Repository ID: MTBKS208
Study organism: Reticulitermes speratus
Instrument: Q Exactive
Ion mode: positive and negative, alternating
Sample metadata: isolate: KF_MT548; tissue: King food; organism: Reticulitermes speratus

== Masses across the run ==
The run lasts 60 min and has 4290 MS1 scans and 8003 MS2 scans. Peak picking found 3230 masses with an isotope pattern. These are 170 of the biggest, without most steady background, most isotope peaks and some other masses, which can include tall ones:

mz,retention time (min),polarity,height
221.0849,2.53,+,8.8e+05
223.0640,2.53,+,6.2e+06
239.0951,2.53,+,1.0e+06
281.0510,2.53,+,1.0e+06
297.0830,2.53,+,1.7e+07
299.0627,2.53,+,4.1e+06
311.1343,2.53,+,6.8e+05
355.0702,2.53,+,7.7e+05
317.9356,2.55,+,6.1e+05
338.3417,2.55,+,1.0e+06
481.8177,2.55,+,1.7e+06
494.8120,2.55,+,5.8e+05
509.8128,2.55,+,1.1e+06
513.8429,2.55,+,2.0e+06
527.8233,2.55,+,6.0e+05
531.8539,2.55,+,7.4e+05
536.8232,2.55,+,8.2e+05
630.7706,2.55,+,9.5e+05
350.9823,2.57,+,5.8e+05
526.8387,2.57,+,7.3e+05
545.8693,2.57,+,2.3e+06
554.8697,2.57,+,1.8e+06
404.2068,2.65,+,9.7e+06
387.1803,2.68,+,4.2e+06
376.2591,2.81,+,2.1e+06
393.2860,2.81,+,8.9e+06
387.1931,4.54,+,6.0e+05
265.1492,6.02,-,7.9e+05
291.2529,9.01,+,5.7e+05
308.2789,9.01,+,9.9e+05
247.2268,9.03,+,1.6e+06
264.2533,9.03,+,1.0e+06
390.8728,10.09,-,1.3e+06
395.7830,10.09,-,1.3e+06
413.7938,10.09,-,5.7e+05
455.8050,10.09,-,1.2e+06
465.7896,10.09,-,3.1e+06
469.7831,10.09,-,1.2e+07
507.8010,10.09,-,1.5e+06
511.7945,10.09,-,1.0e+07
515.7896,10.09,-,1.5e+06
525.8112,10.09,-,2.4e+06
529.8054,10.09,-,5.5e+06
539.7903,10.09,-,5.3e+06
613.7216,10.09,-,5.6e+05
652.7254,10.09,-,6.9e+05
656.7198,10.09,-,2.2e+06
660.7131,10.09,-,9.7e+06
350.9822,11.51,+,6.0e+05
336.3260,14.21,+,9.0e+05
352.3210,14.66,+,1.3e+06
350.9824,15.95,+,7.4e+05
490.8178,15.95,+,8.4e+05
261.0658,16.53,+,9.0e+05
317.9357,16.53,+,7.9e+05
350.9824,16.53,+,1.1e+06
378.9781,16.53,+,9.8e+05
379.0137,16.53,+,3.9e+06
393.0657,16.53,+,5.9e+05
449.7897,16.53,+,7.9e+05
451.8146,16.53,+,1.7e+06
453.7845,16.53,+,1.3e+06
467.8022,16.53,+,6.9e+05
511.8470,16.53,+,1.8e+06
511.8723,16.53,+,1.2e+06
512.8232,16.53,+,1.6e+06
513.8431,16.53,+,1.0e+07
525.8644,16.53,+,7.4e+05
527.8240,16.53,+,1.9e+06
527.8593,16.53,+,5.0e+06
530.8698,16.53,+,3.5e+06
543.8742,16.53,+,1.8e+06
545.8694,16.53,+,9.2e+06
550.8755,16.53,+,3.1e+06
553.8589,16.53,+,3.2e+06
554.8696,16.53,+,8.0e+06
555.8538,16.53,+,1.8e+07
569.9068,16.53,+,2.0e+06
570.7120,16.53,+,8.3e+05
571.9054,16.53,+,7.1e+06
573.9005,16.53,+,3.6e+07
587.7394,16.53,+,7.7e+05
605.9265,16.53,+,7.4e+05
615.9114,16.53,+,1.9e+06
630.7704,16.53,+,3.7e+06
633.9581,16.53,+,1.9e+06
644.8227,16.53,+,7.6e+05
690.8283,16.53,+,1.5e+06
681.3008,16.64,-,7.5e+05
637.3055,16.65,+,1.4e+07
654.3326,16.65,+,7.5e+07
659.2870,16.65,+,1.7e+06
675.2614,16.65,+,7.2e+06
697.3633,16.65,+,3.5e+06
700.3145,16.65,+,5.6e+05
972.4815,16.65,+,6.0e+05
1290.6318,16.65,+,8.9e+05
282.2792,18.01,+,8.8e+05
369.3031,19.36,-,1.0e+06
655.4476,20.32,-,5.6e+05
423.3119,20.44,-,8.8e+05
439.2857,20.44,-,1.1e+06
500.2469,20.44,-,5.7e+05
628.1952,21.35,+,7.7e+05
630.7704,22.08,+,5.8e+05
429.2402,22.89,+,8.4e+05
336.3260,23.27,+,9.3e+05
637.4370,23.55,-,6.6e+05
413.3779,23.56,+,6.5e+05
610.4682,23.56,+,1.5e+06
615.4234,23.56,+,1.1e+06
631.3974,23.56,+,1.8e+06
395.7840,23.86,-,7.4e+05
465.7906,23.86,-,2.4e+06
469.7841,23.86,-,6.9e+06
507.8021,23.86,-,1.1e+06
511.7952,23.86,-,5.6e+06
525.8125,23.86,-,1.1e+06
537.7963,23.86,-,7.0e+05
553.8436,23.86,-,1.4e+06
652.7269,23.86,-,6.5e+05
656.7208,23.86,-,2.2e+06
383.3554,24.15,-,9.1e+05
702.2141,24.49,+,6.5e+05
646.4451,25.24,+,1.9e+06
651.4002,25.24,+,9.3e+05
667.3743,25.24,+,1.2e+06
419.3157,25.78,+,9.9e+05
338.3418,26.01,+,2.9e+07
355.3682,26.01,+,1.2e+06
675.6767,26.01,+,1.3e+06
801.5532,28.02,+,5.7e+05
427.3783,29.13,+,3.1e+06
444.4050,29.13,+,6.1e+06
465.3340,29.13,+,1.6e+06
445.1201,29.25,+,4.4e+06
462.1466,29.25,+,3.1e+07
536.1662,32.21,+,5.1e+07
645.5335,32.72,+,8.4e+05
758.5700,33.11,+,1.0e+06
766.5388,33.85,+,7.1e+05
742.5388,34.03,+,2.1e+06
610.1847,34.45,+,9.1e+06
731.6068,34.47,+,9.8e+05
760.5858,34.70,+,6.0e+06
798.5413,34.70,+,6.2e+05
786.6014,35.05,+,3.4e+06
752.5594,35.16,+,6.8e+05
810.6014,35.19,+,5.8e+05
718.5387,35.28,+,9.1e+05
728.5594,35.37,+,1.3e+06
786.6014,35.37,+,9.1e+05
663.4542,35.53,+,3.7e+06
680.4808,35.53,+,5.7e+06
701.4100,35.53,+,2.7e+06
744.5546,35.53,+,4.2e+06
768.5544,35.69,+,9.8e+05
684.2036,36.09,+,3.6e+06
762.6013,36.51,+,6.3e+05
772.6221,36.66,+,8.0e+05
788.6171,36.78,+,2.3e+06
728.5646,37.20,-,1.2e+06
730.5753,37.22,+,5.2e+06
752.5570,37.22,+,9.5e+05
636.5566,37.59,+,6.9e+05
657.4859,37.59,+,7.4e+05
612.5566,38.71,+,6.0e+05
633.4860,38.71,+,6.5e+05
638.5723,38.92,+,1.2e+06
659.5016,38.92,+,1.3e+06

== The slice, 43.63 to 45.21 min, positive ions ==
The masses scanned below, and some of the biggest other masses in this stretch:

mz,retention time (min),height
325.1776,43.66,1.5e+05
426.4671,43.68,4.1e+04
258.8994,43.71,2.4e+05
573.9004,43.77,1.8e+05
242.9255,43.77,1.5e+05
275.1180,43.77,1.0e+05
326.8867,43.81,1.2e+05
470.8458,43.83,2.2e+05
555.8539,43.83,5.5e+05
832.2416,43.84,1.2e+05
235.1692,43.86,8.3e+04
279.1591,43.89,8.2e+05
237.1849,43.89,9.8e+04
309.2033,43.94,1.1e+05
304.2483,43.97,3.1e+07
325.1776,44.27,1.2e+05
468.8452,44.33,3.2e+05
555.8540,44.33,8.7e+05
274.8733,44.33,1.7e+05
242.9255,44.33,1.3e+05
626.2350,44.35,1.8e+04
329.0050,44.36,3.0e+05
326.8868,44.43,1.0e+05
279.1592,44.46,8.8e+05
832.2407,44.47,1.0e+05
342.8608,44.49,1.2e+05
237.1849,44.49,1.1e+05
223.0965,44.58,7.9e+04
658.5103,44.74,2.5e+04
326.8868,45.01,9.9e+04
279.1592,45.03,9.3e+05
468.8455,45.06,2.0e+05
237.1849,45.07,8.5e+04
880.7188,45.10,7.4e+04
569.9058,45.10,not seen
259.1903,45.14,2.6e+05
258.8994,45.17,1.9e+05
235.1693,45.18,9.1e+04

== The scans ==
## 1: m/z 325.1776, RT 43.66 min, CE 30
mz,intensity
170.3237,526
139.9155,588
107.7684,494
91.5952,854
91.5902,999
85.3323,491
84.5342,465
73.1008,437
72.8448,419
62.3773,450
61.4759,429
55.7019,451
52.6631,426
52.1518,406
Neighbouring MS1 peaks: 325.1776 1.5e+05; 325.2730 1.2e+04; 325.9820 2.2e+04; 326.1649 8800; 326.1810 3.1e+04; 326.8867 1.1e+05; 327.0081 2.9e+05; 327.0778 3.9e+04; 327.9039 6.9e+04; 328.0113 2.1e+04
Ion formula C16H30KO4+; adduct and structure open. This ion alone may not settle the call. Much of the strong signal is not assigned to this ion.

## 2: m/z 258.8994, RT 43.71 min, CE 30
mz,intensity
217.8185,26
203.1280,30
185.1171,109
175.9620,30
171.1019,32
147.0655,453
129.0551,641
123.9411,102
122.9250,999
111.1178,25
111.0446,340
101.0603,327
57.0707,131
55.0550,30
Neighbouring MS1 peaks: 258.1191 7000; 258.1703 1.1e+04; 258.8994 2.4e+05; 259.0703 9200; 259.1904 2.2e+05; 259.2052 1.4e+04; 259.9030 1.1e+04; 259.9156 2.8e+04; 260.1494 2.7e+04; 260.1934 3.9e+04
Not annotated. The spectrum may be mixed.

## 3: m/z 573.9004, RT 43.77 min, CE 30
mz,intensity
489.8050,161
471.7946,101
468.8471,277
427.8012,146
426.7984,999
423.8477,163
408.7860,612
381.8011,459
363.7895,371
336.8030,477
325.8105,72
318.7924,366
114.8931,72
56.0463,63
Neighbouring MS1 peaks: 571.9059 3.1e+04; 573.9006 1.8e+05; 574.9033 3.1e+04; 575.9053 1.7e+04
Likely inorganic or metal-containing ion. Estimated probability 0.80.

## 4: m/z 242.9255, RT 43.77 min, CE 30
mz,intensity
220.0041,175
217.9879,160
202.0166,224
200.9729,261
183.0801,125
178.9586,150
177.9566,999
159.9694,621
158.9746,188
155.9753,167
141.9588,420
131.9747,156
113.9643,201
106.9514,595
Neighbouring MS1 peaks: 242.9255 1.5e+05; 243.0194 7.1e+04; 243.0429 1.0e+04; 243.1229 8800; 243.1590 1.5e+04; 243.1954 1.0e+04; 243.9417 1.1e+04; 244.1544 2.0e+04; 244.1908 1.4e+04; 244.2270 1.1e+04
Likely inorganic or metal-containing ion. Estimated probability 0.80. The spectrum may be mixed.

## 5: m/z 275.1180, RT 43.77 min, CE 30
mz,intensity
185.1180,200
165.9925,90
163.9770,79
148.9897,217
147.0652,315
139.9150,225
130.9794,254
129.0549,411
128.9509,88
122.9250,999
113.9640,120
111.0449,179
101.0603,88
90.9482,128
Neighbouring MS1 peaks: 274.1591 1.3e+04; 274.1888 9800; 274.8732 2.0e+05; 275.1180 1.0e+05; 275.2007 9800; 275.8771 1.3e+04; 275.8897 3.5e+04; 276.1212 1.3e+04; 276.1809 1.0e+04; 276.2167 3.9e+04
Reads as iron adduct ion (FeC12H24N2Na+). Estimated probability 0.88. The spectrum may be mixed.

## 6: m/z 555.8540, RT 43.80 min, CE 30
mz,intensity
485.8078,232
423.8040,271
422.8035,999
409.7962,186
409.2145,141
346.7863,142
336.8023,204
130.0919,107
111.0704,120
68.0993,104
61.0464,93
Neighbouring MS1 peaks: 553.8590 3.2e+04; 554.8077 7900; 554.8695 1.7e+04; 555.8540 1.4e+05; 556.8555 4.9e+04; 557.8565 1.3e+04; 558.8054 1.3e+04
Likely inorganic or metal-containing ion. Estimated probability 0.80.

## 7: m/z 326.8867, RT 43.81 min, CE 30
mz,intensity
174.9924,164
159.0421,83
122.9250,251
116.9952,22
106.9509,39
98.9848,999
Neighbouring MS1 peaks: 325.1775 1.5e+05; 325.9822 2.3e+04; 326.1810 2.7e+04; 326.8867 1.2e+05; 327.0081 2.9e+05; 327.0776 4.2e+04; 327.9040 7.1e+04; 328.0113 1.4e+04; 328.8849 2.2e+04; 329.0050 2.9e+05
Likely inorganic or metal-containing ion. Estimated probability 0.80. The spectrum may be mixed.

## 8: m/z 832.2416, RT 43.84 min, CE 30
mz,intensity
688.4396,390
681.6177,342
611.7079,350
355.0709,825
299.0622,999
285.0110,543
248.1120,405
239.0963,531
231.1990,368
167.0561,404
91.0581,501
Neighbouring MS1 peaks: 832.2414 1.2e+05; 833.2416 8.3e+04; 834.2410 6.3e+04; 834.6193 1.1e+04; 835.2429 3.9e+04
Likely siloxane background ion. This scan alone may not settle the call. Estimated probability 0.93.

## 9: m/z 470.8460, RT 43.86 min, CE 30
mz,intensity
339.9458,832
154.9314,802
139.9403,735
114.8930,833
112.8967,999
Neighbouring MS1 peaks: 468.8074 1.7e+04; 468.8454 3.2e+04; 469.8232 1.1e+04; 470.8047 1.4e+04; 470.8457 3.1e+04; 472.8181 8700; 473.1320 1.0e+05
Likely inorganic or metal-containing ion. Estimated probability 0.65.

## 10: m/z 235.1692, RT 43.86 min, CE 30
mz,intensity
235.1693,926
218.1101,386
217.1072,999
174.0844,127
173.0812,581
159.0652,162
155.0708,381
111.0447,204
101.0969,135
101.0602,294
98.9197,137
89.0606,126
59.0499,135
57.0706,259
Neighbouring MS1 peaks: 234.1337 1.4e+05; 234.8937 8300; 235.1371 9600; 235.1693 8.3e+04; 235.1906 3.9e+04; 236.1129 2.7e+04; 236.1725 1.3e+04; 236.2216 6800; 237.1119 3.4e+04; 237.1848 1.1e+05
Best ion formula, uncertain: C15H23O2+. The call may need more than this one scan. Much of the strong signal is not assigned to this ion.

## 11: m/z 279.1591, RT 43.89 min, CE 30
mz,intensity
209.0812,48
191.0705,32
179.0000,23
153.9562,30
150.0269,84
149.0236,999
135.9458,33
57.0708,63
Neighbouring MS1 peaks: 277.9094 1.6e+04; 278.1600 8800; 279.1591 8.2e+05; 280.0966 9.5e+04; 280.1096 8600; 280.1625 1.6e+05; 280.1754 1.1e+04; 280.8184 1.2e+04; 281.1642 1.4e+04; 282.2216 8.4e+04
Tentatively Dibutyl phthalate, CCCCOC(=O)c1ccccc1C(=O)OCCCC or a related isomer (C16H22O4, [M+H]+). Estimated probability 0.55.
Assigned peaks:
57.0708 C4H9+
149.0236 C8H5O3+ (C8H18O lost)
209.0812 C11H13O4+ (C5H10 lost)

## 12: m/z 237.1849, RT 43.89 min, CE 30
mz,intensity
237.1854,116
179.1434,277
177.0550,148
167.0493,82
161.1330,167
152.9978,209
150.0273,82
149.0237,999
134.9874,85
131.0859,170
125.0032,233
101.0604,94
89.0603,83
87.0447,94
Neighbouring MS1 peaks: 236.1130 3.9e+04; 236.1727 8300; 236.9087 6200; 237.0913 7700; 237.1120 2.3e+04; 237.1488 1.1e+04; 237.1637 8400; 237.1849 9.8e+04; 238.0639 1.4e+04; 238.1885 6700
C15H25O2+; most likely C15H24O2 as [M+H]+. No structure assigned. Much of the strong signal is not assigned to this ion.

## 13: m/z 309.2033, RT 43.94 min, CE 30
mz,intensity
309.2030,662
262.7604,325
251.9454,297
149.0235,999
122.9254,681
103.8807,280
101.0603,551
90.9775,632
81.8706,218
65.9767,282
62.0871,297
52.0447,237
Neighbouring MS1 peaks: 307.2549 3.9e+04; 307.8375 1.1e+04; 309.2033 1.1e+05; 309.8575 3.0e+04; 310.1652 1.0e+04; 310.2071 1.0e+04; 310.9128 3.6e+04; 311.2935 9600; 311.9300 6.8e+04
Best ion formula, uncertain: C16H30NaO4+. This ion alone may not settle the call. Much of the strong signal is not assigned to this ion.

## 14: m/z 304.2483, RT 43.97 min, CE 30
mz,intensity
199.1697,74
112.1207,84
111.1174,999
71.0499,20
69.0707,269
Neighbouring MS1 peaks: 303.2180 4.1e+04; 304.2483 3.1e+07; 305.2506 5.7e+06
Likely 2,2,4-Trimethyl-1,3-pentadienol diisobutyrate, CC(C)C(=O)OCC(C)(C)C(OC(=O)C(C)C)C(C)C (C16H30O4, [M+NH4]+). Estimated probability 0.87.
Assigned peaks:
69.0707 C5H9+
111.1174 C8H15+ (C8H19NO4 lost)
199.1697 C12H23O2+ (C4H11NO2 lost)
Chance of each structure for C16H30O4 [M+NH4]+:
87% 2,2,4-Trimethyl-1,3-pentadienol diisobutyrate, CC(C)C(=O)OCC(C)(C)C(OC(=O)C(C)C)C(C)C
4% (3-butanoyloxy-2,2,4-trimethylpentyl) butanoate, CCCC(=O)OCC(C)(C)C(OC(=O)CCC)C(C)C
9% none of these

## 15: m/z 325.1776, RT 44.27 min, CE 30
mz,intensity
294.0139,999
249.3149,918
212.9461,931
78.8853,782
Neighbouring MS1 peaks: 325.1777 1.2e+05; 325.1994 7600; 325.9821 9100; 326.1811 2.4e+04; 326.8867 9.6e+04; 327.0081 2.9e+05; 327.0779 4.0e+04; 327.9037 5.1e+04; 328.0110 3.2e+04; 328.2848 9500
Ion formula C16H30KO4+; adduct and structure open. This ion alone may not settle the call. Much of the strong signal is not assigned to this ion.

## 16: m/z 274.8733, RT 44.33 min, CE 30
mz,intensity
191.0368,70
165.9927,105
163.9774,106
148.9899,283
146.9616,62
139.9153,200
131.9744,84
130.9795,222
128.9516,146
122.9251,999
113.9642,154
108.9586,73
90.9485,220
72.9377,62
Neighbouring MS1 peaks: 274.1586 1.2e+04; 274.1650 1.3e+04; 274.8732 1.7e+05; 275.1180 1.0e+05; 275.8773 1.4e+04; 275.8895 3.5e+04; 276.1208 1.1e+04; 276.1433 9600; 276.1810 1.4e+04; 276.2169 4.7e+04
Likely inorganic or metal-containing ion. Estimated probability 0.80.

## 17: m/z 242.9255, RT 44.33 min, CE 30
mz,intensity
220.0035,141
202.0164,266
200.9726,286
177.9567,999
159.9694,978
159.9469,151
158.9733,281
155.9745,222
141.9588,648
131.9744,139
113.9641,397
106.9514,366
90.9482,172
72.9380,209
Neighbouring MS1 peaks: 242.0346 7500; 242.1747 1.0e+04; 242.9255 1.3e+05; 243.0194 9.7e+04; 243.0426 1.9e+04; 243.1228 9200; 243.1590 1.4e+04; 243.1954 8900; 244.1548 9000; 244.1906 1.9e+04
Likely inorganic or metal-containing ion. Estimated probability 0.80. The spectrum may be mixed.

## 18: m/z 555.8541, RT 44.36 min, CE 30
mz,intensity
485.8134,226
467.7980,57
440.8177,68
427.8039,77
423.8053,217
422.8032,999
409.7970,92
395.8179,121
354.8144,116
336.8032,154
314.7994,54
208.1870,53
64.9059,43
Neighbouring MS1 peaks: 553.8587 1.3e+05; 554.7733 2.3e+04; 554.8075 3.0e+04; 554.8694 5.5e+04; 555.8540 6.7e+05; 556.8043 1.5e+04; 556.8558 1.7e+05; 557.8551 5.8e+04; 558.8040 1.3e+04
Likely inorganic or metal-containing ion. Estimated probability 0.80.

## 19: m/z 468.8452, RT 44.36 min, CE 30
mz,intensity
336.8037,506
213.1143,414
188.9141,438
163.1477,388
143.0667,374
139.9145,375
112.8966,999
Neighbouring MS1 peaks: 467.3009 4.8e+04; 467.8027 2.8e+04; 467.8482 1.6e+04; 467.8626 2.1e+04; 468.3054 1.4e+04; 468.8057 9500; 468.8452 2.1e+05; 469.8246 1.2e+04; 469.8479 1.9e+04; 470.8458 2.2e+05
Likely inorganic or metal-containing ion. Estimated probability 0.65.

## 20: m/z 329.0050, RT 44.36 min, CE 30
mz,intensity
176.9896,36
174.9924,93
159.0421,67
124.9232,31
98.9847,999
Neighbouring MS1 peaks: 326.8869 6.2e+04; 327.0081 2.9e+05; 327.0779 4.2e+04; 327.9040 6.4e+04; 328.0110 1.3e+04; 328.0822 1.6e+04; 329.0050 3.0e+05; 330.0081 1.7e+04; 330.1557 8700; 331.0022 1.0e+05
Ranked ion formulas (unconfirmed): C7H11ClN4O7P+, score 0.10.

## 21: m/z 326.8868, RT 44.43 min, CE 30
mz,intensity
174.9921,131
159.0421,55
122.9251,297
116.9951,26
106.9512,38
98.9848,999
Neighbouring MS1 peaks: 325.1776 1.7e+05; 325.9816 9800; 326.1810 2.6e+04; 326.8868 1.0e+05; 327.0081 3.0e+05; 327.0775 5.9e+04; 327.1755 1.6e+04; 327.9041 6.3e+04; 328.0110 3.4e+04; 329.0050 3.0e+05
Likely inorganic or metal-containing ion. Estimated probability 0.80. The spectrum may be mixed.

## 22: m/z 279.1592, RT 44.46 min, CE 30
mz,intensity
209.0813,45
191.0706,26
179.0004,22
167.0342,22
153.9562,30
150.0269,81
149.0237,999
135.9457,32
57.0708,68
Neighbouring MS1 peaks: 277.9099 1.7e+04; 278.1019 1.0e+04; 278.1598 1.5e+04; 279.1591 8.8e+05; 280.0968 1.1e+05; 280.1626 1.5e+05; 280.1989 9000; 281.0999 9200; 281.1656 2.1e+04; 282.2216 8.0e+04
Tentatively Dibutyl phthalate, CCCCOC(=O)c1ccccc1C(=O)OCCCC or a related isomer (C16H22O4, [M+H]+). Estimated probability 0.55. Class: Benzene and substituted derivatives.
Assigned peaks:
57.0708 C4H9+
149.0237 C8H5O3+ (C8H18O lost)
209.0813 C11H13O4+ (C5H10 lost)

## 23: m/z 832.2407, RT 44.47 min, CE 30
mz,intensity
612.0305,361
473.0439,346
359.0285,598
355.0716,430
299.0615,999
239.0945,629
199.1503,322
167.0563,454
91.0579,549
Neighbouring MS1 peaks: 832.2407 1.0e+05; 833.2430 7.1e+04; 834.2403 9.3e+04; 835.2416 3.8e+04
Likely siloxane background ion. Estimated probability 0.95.

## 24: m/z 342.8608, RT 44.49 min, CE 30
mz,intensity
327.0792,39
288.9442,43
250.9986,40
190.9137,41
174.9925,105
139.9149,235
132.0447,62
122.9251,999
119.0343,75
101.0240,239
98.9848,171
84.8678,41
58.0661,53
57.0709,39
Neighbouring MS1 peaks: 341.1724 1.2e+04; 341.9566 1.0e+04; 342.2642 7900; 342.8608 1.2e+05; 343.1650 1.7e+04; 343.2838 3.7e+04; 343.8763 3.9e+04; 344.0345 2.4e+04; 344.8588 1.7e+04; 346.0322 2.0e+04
Unknown.

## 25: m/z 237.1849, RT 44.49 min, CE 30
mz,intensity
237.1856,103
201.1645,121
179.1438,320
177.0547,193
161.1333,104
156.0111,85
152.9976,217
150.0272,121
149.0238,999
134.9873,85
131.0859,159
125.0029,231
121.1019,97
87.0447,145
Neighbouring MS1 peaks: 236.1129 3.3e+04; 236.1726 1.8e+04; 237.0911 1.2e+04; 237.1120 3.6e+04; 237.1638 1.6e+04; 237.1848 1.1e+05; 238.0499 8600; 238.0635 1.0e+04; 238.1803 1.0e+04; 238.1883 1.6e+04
C15H25O2+; most likely C15H24O2 as [M+H]+. No structure assigned. Much of the strong signal is not assigned to this ion.

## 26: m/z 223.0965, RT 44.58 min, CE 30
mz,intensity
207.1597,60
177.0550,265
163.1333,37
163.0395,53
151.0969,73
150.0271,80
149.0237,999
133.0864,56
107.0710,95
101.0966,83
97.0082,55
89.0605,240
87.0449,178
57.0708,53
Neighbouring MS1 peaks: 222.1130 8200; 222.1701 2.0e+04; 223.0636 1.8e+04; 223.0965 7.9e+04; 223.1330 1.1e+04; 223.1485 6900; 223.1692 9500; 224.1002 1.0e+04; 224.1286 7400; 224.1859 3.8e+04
Likely Diethyl phthalate, CCOC(=O)c1ccccc1C(=O)OCC (C12H14O4, [M+H]+). Estimated probability 0.85. Class: Benzene and substituted derivatives.
Assigned peaks:
57.0708 C4H9+ (C8H6O4 lost)
87.0449 C4H7O2+ (C8H8O2 lost)
89.0605 C4H9O2+ (C8H6O2 lost)
107.0710 C4H11O3+ (C8H4O lost)
149.0237 C8H5O3+ (C4H10O lost)
163.0395 C9H7O3+ (C3H8O lost)
177.0550 C10H9O3+ (C2H6O lost)
Chance of each structure for C12H14O4 [M+H]+:
85% Diethyl phthalate, CCOC(=O)c1ccccc1C(=O)OCC
15% none of these

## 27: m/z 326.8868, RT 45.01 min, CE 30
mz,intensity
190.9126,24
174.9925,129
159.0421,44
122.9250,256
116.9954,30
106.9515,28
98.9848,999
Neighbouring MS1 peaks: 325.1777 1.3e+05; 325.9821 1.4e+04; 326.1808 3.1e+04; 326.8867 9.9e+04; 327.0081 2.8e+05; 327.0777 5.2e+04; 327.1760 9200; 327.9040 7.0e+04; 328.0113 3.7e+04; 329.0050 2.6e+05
Likely inorganic or metal-containing ion. Estimated probability 0.80. The spectrum may be mixed.

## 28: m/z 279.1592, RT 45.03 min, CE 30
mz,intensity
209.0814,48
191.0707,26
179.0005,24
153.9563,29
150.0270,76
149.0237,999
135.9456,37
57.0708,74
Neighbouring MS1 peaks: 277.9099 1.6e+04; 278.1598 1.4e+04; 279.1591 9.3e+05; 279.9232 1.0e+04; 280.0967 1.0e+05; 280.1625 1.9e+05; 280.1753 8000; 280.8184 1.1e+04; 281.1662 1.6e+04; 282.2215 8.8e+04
Tentatively Dibutyl phthalate, CCCCOC(=O)c1ccccc1C(=O)OCCCC or a related isomer (C16H22O4, [M+H]+). Estimated probability 0.55. Class: Benzene and substituted derivatives.
Assigned peaks:
57.0708 C4H9+
149.0237 C8H5O3+ (C8H18O lost)
209.0814 C11H13O4+ (C5H10 lost)

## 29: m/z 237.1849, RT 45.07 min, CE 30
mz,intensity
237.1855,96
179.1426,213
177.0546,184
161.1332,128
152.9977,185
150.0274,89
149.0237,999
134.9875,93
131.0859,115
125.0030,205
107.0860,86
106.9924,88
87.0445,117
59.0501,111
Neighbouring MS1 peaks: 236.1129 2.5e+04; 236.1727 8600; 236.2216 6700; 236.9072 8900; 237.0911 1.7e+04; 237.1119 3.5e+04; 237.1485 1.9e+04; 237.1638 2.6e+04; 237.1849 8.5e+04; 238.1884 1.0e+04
C15H25O2+; most likely C15H24O2 as [M+H]+. No structure assigned. Much of the strong signal is not assigned to this ion. The spectrum may be mixed.

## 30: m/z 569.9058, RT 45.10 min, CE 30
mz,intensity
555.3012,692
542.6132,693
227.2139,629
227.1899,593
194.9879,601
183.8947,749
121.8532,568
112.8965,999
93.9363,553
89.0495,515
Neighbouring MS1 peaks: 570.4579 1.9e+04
Likely inorganic or metal-containing ion. Estimated probability 0.65.

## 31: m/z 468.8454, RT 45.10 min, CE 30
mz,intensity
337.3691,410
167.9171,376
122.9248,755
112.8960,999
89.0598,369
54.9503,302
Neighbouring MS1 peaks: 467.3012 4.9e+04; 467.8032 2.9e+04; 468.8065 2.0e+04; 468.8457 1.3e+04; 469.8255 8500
Likely inorganic or metal-containing ion. Estimated probability 0.65. The spectrum may be mixed.

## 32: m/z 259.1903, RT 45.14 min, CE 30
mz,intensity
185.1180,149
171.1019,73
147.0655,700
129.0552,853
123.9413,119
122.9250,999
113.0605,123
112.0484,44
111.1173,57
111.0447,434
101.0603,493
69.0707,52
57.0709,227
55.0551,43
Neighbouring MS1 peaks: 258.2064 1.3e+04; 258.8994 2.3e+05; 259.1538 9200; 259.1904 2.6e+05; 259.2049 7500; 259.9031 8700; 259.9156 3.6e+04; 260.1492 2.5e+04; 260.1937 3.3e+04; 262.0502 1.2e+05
Ion formula C14H27O4+; adduct and structure open. Estimated probability 1.00. The spectrum may be mixed.
Assigned peaks:
55.0551 C4H7+
57.0709 C4H9+
69.0707 C5H9+ (C9H18O4 lost)
101.0603 C5H9O2+ (C9H18O2 lost)
111.0447 C6H7O2+
111.1173 C8H15+ (C6H12O4 lost)
113.0605 C6H9O2+ (C8H18O2 lost)
129.0552 C6H9O3+ (C8H18O lost)
147.0655 C6H11O4+ (C8H16 lost)
171.1019 C9H15O3+ (C5H12O lost)
185.1180 C10H17O3+ (C4H10O lost)

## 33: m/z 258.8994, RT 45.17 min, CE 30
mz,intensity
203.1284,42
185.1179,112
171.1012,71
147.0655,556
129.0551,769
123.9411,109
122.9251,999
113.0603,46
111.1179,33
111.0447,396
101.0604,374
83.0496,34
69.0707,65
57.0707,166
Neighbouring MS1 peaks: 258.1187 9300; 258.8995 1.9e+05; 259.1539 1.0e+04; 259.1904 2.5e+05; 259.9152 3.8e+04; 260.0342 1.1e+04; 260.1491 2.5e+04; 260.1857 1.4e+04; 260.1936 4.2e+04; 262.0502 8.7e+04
Unknown. The spectrum may be mixed.

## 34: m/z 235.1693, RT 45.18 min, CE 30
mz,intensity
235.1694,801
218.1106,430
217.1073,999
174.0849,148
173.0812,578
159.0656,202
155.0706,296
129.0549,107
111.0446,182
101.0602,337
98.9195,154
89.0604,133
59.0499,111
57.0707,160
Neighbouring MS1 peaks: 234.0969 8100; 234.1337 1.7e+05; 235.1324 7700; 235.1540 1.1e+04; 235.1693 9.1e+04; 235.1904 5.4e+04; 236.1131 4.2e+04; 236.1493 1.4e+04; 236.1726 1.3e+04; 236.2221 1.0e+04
Best ion formula, uncertain: C15H23O2+. The call may need more than this one scan. Much of the strong signal is not assigned to this ion.

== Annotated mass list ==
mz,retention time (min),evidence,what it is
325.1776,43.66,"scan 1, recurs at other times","probably C16H30KO4+ (the spectrum may be mixed) (perhaps background, or a peak's tail)"
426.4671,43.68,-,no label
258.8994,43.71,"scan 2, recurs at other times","no label (perhaps background, or a peak's tail)"
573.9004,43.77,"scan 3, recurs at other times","probably an inorganic or metal-containing ion (perhaps background, or a peak's tail)"
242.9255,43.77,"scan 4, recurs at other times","probably an inorganic or metal-containing ion (perhaps background, or a peak's tail)"
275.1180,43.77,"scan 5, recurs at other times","probably an iron adduct ion (perhaps background, or a peak's tail)"
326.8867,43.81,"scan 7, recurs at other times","probably an inorganic or metal-containing ion (perhaps background, or a peak's tail)"
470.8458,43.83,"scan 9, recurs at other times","probably an inorganic or metal-containing ion (perhaps background, or a peak's tail)"
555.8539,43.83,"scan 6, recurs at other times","probably an inorganic or metal-containing ion (perhaps background, or a peak's tail)"
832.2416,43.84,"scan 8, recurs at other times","probably a siloxane background ion (perhaps background, or a peak's tail)"
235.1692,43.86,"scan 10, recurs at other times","tentatively C15H23O2+ (the spectrum may be mixed) (perhaps background, or a peak's tail)"
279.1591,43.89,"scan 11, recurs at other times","tentatively Dibutyl phthalate or an isomer, C16H22O4 [M+H]+, usually a lab contaminant (perhaps background, or a peak's tail)"
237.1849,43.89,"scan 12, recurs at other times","probably C15H24O2 [M+H]+ (the spectrum may be mixed) (perhaps background, or a peak's tail)"
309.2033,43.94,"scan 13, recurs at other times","tentatively C16H30NaO4+ (the spectrum may be mixed) (perhaps background, or a peak's tail)"
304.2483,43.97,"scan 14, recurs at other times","likely 2,2,4-Trimethyl-1,3-pentadienol diisobutyrate, C16H30O4 [M+NH4]+, usually a lab contaminant (perhaps background, or a peak's tail)"
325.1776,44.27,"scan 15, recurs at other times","probably C16H30KO4+ (the spectrum may be mixed) (perhaps background, or a peak's tail)"
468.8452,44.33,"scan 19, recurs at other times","probably an inorganic or metal-containing ion (perhaps background, or a peak's tail)"
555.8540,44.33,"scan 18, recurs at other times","probably an inorganic or metal-containing ion (perhaps background, or a peak's tail)"
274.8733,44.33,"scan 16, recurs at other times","probably an inorganic or metal-containing ion (perhaps background, or a peak's tail)"
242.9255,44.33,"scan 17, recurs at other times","probably an inorganic or metal-containing ion (perhaps background, or a peak's tail)"
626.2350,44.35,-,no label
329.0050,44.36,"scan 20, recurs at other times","no label (perhaps background, or a peak's tail)"
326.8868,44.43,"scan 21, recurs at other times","probably an inorganic or metal-containing ion (perhaps background, or a peak's tail)"
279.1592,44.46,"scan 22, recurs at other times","tentatively Dibutyl phthalate or an isomer, C16H22O4 [M+H]+, usually a lab contaminant (perhaps background, or a peak's tail)"
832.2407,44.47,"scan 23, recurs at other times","probably a siloxane background ion (perhaps background, or a peak's tail)"
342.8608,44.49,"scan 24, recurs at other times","no label (perhaps background, or a peak's tail)"
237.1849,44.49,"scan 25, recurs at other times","probably C15H24O2 [M+H]+ (the spectrum may be mixed) (perhaps background, or a peak's tail)"
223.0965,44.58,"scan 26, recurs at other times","likely Diethyl phthalate, C12H14O4 [M+H]+, usually a lab contaminant (perhaps background, or a peak's tail)"
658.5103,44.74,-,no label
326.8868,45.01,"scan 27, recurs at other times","probably an inorganic or metal-containing ion (perhaps background, or a peak's tail)"
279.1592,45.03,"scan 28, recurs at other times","tentatively Dibutyl phthalate or an isomer, C16H22O4 [M+H]+, usually a lab contaminant (perhaps background, or a peak's tail)"
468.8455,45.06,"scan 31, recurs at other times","probably an inorganic or metal-containing ion (perhaps background, or a peak's tail)"
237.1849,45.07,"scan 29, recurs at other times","probably C15H24O2 [M+H]+ (the spectrum may be mixed) (perhaps background, or a peak's tail)"
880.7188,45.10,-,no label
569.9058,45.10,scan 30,"probably an inorganic or metal-containing ion (not in the survey scan, so doubtful)"
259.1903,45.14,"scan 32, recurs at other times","C14H27O4+ (the spectrum may be mixed) (perhaps background, or a peak's tail)"
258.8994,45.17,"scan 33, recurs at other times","no label (perhaps background, or a peak's tail)"
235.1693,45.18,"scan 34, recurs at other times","tentatively C15H23O2+ (the spectrum may be mixed) (perhaps background, or a peak's tail)"